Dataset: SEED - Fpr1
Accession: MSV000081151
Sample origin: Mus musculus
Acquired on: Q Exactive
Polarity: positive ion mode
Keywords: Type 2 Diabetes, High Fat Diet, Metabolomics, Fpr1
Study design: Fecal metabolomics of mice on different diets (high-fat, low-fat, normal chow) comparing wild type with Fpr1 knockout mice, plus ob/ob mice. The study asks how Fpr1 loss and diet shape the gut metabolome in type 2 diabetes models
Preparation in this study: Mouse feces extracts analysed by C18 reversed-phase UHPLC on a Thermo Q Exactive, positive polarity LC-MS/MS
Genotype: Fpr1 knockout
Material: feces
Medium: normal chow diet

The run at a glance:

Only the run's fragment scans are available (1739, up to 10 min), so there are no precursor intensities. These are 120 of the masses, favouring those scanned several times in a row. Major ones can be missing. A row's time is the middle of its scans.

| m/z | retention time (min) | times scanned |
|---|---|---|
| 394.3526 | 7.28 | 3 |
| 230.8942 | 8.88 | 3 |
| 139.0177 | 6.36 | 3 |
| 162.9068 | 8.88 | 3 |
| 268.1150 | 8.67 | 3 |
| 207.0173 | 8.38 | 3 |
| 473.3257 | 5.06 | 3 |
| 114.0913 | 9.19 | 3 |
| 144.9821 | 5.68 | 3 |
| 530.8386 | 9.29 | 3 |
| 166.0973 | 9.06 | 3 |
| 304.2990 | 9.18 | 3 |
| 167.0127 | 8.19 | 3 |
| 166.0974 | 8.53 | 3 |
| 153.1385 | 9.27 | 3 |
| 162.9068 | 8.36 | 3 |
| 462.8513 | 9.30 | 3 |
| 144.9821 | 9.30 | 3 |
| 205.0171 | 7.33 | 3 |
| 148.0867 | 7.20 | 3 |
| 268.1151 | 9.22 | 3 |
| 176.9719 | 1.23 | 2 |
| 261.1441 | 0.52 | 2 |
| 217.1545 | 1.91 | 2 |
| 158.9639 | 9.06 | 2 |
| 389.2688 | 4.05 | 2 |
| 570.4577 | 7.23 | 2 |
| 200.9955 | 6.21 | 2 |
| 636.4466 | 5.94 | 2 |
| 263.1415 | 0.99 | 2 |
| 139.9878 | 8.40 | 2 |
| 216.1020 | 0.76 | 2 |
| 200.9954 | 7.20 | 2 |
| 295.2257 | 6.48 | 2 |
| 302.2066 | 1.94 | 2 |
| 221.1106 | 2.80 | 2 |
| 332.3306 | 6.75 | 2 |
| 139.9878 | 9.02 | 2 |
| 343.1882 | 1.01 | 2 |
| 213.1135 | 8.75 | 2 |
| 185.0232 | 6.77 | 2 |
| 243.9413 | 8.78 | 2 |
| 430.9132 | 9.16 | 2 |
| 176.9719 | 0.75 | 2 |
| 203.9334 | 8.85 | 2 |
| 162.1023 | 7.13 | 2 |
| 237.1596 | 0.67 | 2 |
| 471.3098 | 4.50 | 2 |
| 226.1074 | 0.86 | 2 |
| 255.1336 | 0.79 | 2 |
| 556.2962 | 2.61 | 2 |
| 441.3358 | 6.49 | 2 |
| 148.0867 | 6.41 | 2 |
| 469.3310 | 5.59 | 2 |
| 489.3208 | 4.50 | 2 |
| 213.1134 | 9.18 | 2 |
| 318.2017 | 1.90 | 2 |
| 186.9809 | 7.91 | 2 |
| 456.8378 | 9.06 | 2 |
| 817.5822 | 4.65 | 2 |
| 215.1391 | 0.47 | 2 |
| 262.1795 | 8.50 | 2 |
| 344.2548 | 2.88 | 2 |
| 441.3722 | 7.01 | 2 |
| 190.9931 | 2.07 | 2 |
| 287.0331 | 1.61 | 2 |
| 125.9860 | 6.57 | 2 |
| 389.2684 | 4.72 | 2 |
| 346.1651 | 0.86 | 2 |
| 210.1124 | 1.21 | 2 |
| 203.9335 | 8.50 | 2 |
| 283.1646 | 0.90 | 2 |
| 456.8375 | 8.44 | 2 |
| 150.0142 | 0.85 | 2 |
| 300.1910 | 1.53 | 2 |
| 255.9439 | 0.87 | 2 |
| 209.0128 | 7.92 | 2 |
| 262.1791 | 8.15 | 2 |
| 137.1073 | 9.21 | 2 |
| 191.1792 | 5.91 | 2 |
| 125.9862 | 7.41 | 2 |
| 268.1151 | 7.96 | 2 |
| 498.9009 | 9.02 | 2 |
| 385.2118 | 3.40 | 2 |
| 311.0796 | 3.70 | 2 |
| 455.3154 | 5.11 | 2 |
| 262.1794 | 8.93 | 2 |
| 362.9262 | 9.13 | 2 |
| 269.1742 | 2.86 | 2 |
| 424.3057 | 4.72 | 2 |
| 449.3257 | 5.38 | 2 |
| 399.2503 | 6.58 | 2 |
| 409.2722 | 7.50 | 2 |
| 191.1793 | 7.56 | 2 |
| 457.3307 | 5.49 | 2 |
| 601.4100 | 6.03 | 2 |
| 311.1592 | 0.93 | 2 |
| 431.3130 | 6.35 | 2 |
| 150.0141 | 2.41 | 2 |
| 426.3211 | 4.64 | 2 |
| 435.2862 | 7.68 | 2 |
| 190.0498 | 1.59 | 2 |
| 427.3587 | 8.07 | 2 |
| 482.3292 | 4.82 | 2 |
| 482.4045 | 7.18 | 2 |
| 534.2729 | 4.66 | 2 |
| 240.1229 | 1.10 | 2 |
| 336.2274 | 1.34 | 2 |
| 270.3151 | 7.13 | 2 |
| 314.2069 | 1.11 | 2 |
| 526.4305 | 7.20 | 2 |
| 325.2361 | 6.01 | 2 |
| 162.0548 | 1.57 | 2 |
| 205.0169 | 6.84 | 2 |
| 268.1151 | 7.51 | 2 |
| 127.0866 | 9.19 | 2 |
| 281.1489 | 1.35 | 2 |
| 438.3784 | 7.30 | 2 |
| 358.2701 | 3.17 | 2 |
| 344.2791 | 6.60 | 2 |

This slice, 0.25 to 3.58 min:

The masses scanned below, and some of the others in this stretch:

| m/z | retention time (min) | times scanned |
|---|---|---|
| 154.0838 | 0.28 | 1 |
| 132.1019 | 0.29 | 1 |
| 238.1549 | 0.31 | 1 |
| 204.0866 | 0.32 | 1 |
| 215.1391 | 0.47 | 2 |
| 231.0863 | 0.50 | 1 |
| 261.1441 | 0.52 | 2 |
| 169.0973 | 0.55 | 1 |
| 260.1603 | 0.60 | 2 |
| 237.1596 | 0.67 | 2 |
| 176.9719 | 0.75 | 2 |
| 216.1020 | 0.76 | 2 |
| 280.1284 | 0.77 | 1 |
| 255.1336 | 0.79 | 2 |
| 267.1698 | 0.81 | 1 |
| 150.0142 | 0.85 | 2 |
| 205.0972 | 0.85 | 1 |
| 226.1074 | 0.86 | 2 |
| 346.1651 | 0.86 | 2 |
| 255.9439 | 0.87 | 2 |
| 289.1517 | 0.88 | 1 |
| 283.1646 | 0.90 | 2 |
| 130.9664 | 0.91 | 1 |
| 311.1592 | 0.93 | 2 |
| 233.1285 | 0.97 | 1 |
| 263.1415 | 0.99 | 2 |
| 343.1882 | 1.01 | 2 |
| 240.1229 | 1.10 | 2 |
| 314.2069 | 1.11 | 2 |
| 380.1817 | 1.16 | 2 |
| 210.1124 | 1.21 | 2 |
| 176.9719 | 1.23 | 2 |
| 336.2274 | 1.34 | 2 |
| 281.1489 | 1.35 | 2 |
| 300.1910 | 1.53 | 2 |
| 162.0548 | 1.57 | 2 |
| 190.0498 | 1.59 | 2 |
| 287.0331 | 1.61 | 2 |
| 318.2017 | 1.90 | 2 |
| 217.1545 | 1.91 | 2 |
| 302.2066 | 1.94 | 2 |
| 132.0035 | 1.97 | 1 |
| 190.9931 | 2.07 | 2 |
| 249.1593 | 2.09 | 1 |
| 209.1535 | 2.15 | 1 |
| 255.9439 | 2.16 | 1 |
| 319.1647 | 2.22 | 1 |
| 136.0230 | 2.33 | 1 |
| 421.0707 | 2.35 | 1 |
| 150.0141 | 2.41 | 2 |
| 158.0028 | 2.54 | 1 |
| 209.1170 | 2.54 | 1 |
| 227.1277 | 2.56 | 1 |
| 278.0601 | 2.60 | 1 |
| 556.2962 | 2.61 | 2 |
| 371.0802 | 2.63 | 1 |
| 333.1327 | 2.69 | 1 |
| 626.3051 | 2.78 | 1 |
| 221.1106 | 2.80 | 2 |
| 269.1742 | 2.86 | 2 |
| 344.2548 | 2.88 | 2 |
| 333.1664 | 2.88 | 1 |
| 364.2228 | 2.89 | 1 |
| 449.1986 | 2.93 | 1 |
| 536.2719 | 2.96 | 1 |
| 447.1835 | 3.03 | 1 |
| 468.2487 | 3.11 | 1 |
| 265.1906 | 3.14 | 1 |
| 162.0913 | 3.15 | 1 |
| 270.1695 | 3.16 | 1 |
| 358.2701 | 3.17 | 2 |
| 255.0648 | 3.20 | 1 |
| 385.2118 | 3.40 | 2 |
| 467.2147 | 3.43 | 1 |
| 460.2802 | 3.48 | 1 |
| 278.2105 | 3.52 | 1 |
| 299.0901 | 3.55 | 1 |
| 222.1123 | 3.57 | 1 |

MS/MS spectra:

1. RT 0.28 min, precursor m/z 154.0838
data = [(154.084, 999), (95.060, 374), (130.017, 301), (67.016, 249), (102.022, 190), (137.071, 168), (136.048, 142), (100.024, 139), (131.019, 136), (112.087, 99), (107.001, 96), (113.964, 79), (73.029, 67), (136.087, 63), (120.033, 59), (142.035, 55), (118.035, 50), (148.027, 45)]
The ion is C6H13NNaO2+. This ion alone may not settle the call.

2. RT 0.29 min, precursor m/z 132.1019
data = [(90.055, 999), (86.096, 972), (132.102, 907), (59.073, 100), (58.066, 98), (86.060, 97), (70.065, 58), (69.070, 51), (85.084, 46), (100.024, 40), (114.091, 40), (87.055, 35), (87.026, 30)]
[M+H]+ of C6H13NO2; a weak lead is Leucine, CC(C)CC(N)C(=O)O or something close to it.
Peak formulas, by exact mass:
132.102 precursor
114.091 C6H12NO+ (loss of H2O)
90.055 C3H8NO2+ (loss of C3H6)
86.096 C5H12N+ (loss of CH2O2)
86.060 C4H8NO+ (loss of C2H6O)
70.065 C4H8N+ (loss of C2H6O2)
69.070 C5H9+ (loss of CH5NO2)
58.066 C3H8N+ (loss of C3H6O2)

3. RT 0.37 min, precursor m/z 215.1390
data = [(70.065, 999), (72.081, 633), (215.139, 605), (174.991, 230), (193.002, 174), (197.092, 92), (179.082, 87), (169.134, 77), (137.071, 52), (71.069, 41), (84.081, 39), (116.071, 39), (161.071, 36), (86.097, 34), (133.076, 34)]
Likely formula C10H18N2O3 ([M+H]+, ion C10H19N2O3+). This scan alone may not settle the call.
Peak formulas, by exact mass:
215.139 precursor
169.134 C9H17N2O+ (loss of CH2O2)
137.071 C7H9N2O+
72.081 C4H10N+
70.065 C4H8N+
Candidates for C10H18N2O3 [M+H]+, with the chance of each:
H-Pro-Val-OH, CC(C)C(NC(=O)C1CCCN1)C(=O)O (17%)
none of these (83%)

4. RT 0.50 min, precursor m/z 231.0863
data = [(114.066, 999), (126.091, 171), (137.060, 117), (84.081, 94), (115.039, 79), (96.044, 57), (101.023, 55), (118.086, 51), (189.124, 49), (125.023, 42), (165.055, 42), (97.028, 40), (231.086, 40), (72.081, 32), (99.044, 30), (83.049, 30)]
Small ions: 126.091 C7H12NO+, 115.039 C5H7O3+, 114.066 C4H8N3O+, 101.023 C4H5O3+, 96.044 C5H6NO+, 84.081 C5H10N+. Formula: undetermined. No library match.

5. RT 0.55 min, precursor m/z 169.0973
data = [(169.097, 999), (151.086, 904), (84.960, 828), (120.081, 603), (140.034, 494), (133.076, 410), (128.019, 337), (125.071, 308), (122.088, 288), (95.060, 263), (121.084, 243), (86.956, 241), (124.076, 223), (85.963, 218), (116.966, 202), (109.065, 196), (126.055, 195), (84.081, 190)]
Likely formula C8H12N2O2 ([M+H]+, ion C8H13N2O2+).

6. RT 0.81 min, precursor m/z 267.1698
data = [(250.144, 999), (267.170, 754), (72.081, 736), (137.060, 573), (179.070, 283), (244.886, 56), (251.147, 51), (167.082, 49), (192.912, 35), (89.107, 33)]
Likely COc1cc(CCC(=O)NCCCCN)ccc1O (C14H22N2O3, [M+H]+). Class: Phenols.
Peak formulas, by exact mass:
267.170 precursor
250.144 C14H20NO3+ (loss of NH3)
179.070 C10H11O3+ (loss of C4H12N2)
167.082 C8H11N2O2+
137.060 C8H9O2+
72.081 C4H10N+
Candidates for C14H22N2O3 [M+H]+, with the chance of each:
COc1cc(CCC(=O)NCCCCN)ccc1O (76%)
none of these (24%)

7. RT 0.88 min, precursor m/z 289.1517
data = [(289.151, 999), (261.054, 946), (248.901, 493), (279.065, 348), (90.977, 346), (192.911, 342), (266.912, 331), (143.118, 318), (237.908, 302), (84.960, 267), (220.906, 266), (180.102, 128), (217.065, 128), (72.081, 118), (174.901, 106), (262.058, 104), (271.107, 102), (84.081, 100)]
Elutes with scan 6, and together they fit one molecule, C14H22N2O3, as [M+H]+ there and [M+Na]+ here. Going by this scan only: Small ions: 143.118 C7H15N2O+, 84.081 C5H10N+, 72.081 C4H10N+. Formula: undetermined. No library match.

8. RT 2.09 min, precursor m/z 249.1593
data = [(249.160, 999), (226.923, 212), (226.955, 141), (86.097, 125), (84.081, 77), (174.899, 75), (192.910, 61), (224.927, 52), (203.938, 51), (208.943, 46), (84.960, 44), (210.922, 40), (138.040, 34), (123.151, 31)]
Tentative composition C14H21N2O2+. This scan alone may not settle the call.

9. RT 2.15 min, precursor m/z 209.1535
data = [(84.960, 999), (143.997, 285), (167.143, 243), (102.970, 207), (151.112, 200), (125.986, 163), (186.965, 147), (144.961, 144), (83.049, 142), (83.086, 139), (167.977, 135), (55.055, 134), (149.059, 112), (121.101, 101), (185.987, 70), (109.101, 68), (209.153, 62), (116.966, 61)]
Tentative composition C13H21O2+. Much of the strong signal is not assigned to this ion.

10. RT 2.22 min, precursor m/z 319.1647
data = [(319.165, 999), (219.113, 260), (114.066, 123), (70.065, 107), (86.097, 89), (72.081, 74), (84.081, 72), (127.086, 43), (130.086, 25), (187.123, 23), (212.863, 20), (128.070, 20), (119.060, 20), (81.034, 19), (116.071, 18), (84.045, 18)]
Tentative composition C17H23N2O4+. This ion alone may not settle the call.
Peak formulas, by exact mass:
319.165 precursor
219.113 C12H15N2O2+
187.123 C12H15N2+
130.086 C6H12NO2+
128.070 C6H10NO2+
127.086 C6H11N2O+
119.060 C7H7N2+
86.097 C5H12N+
84.081 C5H10N+
84.045 C4H6NO+
81.034 C5H5O+
72.081 C4H10N+
70.065 C4H8N+

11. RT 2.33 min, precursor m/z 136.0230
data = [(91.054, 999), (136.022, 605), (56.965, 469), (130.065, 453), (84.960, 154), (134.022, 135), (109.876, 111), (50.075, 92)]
Formula: undetermined. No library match.

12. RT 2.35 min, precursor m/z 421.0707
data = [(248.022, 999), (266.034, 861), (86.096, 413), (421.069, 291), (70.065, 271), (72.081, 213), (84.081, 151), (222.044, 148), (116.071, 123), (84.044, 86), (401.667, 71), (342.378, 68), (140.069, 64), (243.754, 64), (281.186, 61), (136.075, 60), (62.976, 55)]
Small ions: 116.071 C5H10NO2+, 86.096 C5H12N+, 84.081 C5H10N+, 84.044 C4H6NO+, 72.081 C4H10N+, 70.065 C4H8N+. Possible markers: 86.096 (leucine or isoleucine immonium), 84.081 (lysine or pipecolate immonium), 70.065 (proline immonium). Ranked ion formulas (unconfirmed): C18H17N2O8S+ 0.12. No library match.

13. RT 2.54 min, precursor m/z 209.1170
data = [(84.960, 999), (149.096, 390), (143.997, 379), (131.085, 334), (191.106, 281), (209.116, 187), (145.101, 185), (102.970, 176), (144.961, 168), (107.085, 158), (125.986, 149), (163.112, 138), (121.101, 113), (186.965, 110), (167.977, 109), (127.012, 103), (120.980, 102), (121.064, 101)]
The ion is C12H17O3+. This scan alone may not settle the call. Much of the strong signal is not assigned to this ion.

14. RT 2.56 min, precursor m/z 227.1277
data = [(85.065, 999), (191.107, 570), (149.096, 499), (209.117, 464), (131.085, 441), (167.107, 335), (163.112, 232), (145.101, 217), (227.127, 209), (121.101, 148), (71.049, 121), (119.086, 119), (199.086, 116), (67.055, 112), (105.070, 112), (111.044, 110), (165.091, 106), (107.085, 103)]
C12H18O4, [M+H]+: 12-hydroxyjasmonic acid or an isomer (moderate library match). O=C(O)CC1CCC(=O)C1CC=CCCO.
Peak formulas, by exact mass:
227.127 precursor
209.117 C12H17O3+ (loss of H2O)
191.107 C12H15O2+ (loss of 2 H2O)
167.107 C10H15O2+ (loss of C2H4O2)
165.091 C10H13O2+ (loss of C2H6O2)
163.112 C11H15O+ (loss of CH2O2 + H2O)
149.096 C10H13O+ (loss of C2H6O3)
145.101 C11H13+
131.085 C10H11+
119.086 C9H11+
111.044 C6H7O2+
105.070 C8H9+
85.065 C5H9O+
71.049 C4H7O+
67.055 C5H7+

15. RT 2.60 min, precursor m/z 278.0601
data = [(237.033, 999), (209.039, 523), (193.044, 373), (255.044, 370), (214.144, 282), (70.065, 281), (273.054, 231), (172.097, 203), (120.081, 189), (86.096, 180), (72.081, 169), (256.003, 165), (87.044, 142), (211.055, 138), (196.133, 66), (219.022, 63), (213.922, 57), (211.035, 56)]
Small ions: 120.081 C8H10N+, 72.081 C4H10N+, 70.065 C4H8N+. Possible markers: 120.081 (phenylalanine immonium), 70.065 (proline immonium). Ranked ion formulas (unconfirmed): C10H17NO4PS+ 0.21. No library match.

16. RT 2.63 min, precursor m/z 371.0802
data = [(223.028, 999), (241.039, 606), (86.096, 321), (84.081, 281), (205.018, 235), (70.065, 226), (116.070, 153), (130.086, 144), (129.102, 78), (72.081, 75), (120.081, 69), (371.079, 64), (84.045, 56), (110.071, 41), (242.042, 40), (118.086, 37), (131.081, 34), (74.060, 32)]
Ranked ion formulas (unconfirmed): C17H15N4O4S+ 0.60. If right, neutral C17H14N4O4S, [M+H]+. Under C17H15N4O4S+: fragments: 223.028 C8H7N4O2S+, 205.018 C8H5N4OS+, 120.081 C8H10N+, 110.071 C5H8N3+, 84.045 C4H6NO+, 70.065 C4H8N+. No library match.

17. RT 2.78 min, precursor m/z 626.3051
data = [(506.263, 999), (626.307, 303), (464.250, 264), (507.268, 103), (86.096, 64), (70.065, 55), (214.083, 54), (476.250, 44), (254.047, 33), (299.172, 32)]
Small ions: 86.096 C5H12N+, 70.065 C4H8N+. Formula: undetermined. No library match.

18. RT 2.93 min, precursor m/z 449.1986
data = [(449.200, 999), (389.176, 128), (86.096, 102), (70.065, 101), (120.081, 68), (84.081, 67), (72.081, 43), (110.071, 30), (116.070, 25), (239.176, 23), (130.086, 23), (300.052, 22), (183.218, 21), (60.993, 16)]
Small ions: 130.086 C6H12NO2+, 120.081 C8H10N+, 116.070 C5H10NO2+, 110.071 C5H8N3+, 86.096 C5H12N+, 84.081 C5H10N+, 72.081 C4H10N+, 70.065 C4H8N+. Possible markers: 120.081 (phenylalanine immonium), 110.071 (histidine immonium), 86.096 (leucine or isoleucine immonium). Ranked ion formulas (unconfirmed): C16H29N6O9+ 0.10; C26H30N2O3P+ 0.08. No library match.

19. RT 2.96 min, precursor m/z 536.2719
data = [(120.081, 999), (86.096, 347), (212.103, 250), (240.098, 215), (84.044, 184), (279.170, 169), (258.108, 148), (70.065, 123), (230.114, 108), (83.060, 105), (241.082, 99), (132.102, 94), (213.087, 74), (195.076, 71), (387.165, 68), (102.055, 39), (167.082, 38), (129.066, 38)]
Small ions: 132.102 C6H14NO2+, 120.081 C8H10N+, 86.096 C5H12N+, 84.044 C4H6NO+, 83.060 C4H7N2+, 70.065 C4H8N+. Possible markers: 120.081 (phenylalanine immonium), 86.096 (leucine or isoleucine immonium), 84.044 (glutamate or glutamine fragment). Ranked ion formulas (unconfirmed): C25H38N5O8+ 0.18. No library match.

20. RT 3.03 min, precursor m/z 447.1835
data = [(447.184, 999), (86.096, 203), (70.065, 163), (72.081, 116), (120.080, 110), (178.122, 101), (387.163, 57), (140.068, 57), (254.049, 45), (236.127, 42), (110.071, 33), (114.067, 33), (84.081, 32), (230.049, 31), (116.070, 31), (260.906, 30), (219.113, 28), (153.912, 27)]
Precursor loses C2H4O2 to 387.163. Small ions: 120.080 C8H10N+, 116.070 C5H10NO2+, 110.071 C5H8N3+, 86.096 C5H12N+, 84.081 C5H10N+, 72.081 C4H10N+, 70.065 C4H8N+. Possible markers: 120.080 (phenylalanine immonium), 110.071 (histidine immonium), 86.096 (leucine or isoleucine immonium). Formula: undetermined. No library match.

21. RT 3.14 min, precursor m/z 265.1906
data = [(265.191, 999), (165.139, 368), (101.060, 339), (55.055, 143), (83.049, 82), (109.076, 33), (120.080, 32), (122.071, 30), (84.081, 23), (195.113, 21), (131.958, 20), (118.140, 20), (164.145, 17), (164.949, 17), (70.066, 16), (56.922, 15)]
Tentative composition C15H25N2O2+.
Peak formulas, by exact mass:
265.191 precursor
195.113 C10H15N2O2+ (loss of C5H10)
165.139 C10H17N2+
120.080 C8H10N+
109.076 C6H9N2+
101.060 C5H9O2+
84.081 C5H10N+
83.049 C5H7O+
70.066 C4H8N+
55.055 C4H7+

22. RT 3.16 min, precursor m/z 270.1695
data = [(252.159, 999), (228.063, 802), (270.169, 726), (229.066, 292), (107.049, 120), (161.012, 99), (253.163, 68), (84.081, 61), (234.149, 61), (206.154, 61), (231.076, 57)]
Likely formula C14H23NO4 ([M+H]+, ion C14H24NO4+).
Peak formulas, by exact mass:
270.169 precursor
252.159 C14H22NO3+ (loss of H2O)
234.149 C14H20NO2+ (loss of 2 H2O)
206.154 C13H20NO+ (loss of CH2O2 + H2O)
107.049 C7H7O+
84.081 C5H10N+

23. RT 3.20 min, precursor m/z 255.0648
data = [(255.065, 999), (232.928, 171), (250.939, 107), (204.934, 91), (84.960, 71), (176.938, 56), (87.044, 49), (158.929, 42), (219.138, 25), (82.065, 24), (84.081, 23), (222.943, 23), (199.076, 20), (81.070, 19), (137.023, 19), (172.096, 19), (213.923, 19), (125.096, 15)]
Reads as inorganic or metal-containing ion.

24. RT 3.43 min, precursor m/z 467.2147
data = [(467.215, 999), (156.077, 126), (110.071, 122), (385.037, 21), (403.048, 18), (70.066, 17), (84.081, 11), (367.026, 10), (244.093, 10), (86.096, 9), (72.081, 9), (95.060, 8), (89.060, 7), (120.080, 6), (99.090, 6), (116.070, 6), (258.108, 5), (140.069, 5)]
The ion is C24H32N2NaO6+. This ion alone may not settle the call.

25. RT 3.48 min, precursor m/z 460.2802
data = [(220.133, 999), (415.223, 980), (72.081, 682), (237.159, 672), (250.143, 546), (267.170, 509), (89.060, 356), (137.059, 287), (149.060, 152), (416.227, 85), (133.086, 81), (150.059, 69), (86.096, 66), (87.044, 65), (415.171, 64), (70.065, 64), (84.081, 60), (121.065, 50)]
Precursor loses C2H7N to 415.223. Ranked ion formulas (unconfirmed): C25H38N3O5+ 0.57. If right, neutral C25H37N3O5, [M+H]+. Under C25H38N3O5+: fragment formulas: 415.223 C23H31N2O5+, 267.170 C14H23N2O3+, 250.143 C14H20NO3+, 237.159 C13H21N2O2+, 220.133 C13H18NO2+, 149.060 C9H9O2+, 137.059 C8H9O2+, 121.065 C8H9O+, 87.044 C4H7O2+, 86.096 C5H12N+, 84.081 C5H10N+, 72.081 C4H10N+, 70.065 C4H8N+. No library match.

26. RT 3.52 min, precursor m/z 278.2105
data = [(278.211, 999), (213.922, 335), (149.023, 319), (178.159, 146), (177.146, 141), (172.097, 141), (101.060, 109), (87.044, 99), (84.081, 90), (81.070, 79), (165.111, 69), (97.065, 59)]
The ion is C17H28NO2+. This scan alone may not settle the call.

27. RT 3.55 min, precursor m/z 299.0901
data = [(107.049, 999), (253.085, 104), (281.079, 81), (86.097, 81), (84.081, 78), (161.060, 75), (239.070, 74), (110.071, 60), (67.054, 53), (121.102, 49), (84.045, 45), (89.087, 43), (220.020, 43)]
Likely formula C17H14O5 ([M+H]+, ion C17H15O5+).
Peak formulas, by exact mass:
253.085 C16H13O3+ (loss of CH2O2)
239.070 C15H11O3+ (loss of C2H4O2)
161.060 C10H9O2+
107.049 C7H7O+
67.054 C5H7+
Candidates for C17H14O5 [M+H]+, with the chance of each:
O=C1C=C(c2ccc(O)cc2O)C(Cc2ccc(O)cc2)O1 (50%)
Eutypoid D, O=C1OCC(Cc2ccc(O)cc2)=C1c1cc(O)cc(O)c1 (4%)
O=C(O)C=C1c2ccc(O)cc2OC1Cc1ccc(O)cc1 (4%)
none of these (42%)

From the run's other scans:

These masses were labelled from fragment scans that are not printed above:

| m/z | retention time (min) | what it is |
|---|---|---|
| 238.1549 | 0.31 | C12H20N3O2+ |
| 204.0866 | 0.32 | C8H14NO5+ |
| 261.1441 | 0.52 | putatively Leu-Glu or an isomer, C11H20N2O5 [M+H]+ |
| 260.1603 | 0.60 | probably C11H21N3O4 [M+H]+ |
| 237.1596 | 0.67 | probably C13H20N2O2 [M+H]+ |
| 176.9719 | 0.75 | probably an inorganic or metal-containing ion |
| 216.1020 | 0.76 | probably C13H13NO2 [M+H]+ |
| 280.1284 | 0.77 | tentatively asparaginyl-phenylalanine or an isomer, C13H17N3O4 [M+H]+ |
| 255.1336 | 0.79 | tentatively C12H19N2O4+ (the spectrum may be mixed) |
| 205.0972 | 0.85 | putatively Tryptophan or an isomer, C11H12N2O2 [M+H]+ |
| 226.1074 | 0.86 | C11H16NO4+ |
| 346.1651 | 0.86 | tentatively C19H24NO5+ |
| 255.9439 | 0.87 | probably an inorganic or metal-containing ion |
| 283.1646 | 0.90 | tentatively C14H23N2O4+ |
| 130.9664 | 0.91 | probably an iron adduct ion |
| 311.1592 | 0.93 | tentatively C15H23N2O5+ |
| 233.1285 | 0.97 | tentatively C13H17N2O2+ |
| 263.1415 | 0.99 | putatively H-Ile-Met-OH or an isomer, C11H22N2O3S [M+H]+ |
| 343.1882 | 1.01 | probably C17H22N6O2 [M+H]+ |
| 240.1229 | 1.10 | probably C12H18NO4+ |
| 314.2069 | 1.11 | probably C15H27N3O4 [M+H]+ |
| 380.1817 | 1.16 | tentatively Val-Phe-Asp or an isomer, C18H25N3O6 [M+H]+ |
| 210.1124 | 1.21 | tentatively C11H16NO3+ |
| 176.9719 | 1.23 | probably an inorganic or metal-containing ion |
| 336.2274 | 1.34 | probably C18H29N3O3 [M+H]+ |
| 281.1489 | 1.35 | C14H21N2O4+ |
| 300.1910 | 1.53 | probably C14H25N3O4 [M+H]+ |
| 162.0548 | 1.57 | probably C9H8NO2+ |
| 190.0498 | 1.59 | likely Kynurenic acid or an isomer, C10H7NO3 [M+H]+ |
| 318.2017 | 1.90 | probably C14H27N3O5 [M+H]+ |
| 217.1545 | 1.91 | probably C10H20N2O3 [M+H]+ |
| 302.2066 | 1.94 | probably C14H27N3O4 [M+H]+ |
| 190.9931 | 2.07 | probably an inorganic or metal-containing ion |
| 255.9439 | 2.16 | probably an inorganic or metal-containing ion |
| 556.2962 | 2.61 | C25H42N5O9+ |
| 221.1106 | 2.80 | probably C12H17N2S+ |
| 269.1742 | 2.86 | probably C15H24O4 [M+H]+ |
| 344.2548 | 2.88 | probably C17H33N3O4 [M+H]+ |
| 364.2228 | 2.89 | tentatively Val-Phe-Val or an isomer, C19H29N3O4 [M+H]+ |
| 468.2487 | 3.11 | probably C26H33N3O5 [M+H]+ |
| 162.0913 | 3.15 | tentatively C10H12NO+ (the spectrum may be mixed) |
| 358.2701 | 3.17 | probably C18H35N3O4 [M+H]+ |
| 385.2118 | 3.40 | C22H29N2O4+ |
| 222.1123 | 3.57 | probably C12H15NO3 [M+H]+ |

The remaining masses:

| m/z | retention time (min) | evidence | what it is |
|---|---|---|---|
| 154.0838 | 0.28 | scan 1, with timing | probably [M+Na]+ of the molecule that gives 132.1019 (tentatively Leucine or an isomer) |
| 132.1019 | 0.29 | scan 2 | tentatively Leucine or an isomer, C6H13NO2 [M+H]+ |
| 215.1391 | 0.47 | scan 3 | probably C10H18N2O3 [M+H]+ |
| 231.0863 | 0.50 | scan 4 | not assigned |
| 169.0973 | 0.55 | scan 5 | probably C8H12N2O2 [M+H]+ |
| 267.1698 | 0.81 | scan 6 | likely COc1cc(CCC(=O)NCCCCN)ccc1O, C14H22N2O3 [M+H]+ |
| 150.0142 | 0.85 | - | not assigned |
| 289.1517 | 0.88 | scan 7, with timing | probably [M+Na]+ of the molecule that gives 267.1698 (likely COc1cc(CCC(=O)NCCCCN)ccc1O) |
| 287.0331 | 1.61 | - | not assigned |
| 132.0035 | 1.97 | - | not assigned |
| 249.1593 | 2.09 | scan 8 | tentatively C14H21N2O2+ |
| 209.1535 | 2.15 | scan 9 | tentatively C13H21O2+ (the spectrum may be mixed) |
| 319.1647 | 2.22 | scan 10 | tentatively C17H23N2O4+ |
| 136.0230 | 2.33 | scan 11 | not assigned |
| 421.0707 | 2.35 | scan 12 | not assigned |
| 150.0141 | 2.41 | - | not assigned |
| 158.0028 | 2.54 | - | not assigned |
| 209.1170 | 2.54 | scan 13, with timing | probably [M+H-H2O]+ of the molecule that gives 227.1277 (tentatively 12-hydroxyjasmonic acid or an isomer) |
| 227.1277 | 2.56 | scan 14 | tentatively 12-hydroxyjasmonic acid or an isomer, C12H18O4 [M+H]+ |
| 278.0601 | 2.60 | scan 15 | not assigned |
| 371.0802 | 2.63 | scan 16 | not assigned |
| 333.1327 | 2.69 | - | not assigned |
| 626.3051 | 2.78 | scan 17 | not assigned |
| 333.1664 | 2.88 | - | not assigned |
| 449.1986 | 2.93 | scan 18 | not assigned |
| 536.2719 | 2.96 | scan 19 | not assigned |
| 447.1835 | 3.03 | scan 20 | not assigned |
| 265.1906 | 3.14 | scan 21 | tentatively C15H25N2O2+ |
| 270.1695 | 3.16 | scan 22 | probably C14H23NO4 [M+H]+ |
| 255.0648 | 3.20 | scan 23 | probably an inorganic or metal-containing ion |
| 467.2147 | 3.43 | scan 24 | probably C24H32N2NaO6+ |
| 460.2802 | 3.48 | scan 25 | not assigned |
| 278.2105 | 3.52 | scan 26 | probably C17H28NO2+ |
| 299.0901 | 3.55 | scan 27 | probably C17H14O5 [M+H]+ |

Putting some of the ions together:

- At 0.29 min, 2 masses probably come from one molecule, tentatively Leucine or an isomer (C6H13NO2): 132.1019 [M+H]+ and 154.0838 [M+Na]+.
- At 0.81 min, 2 masses probably come from one molecule, likely COc1cc(CCC(=O)NCCCCN)ccc1O (C14H22N2O3): 267.1698 [M+H]+ and 289.1517 [M+Na]+.
- At 2.56 min, 2 masses probably come from one molecule, tentatively 12-hydroxyjasmonic acid or an isomer (C12H18O4): 227.1277 [M+H]+ and 209.1170 [M+H-H2O]+.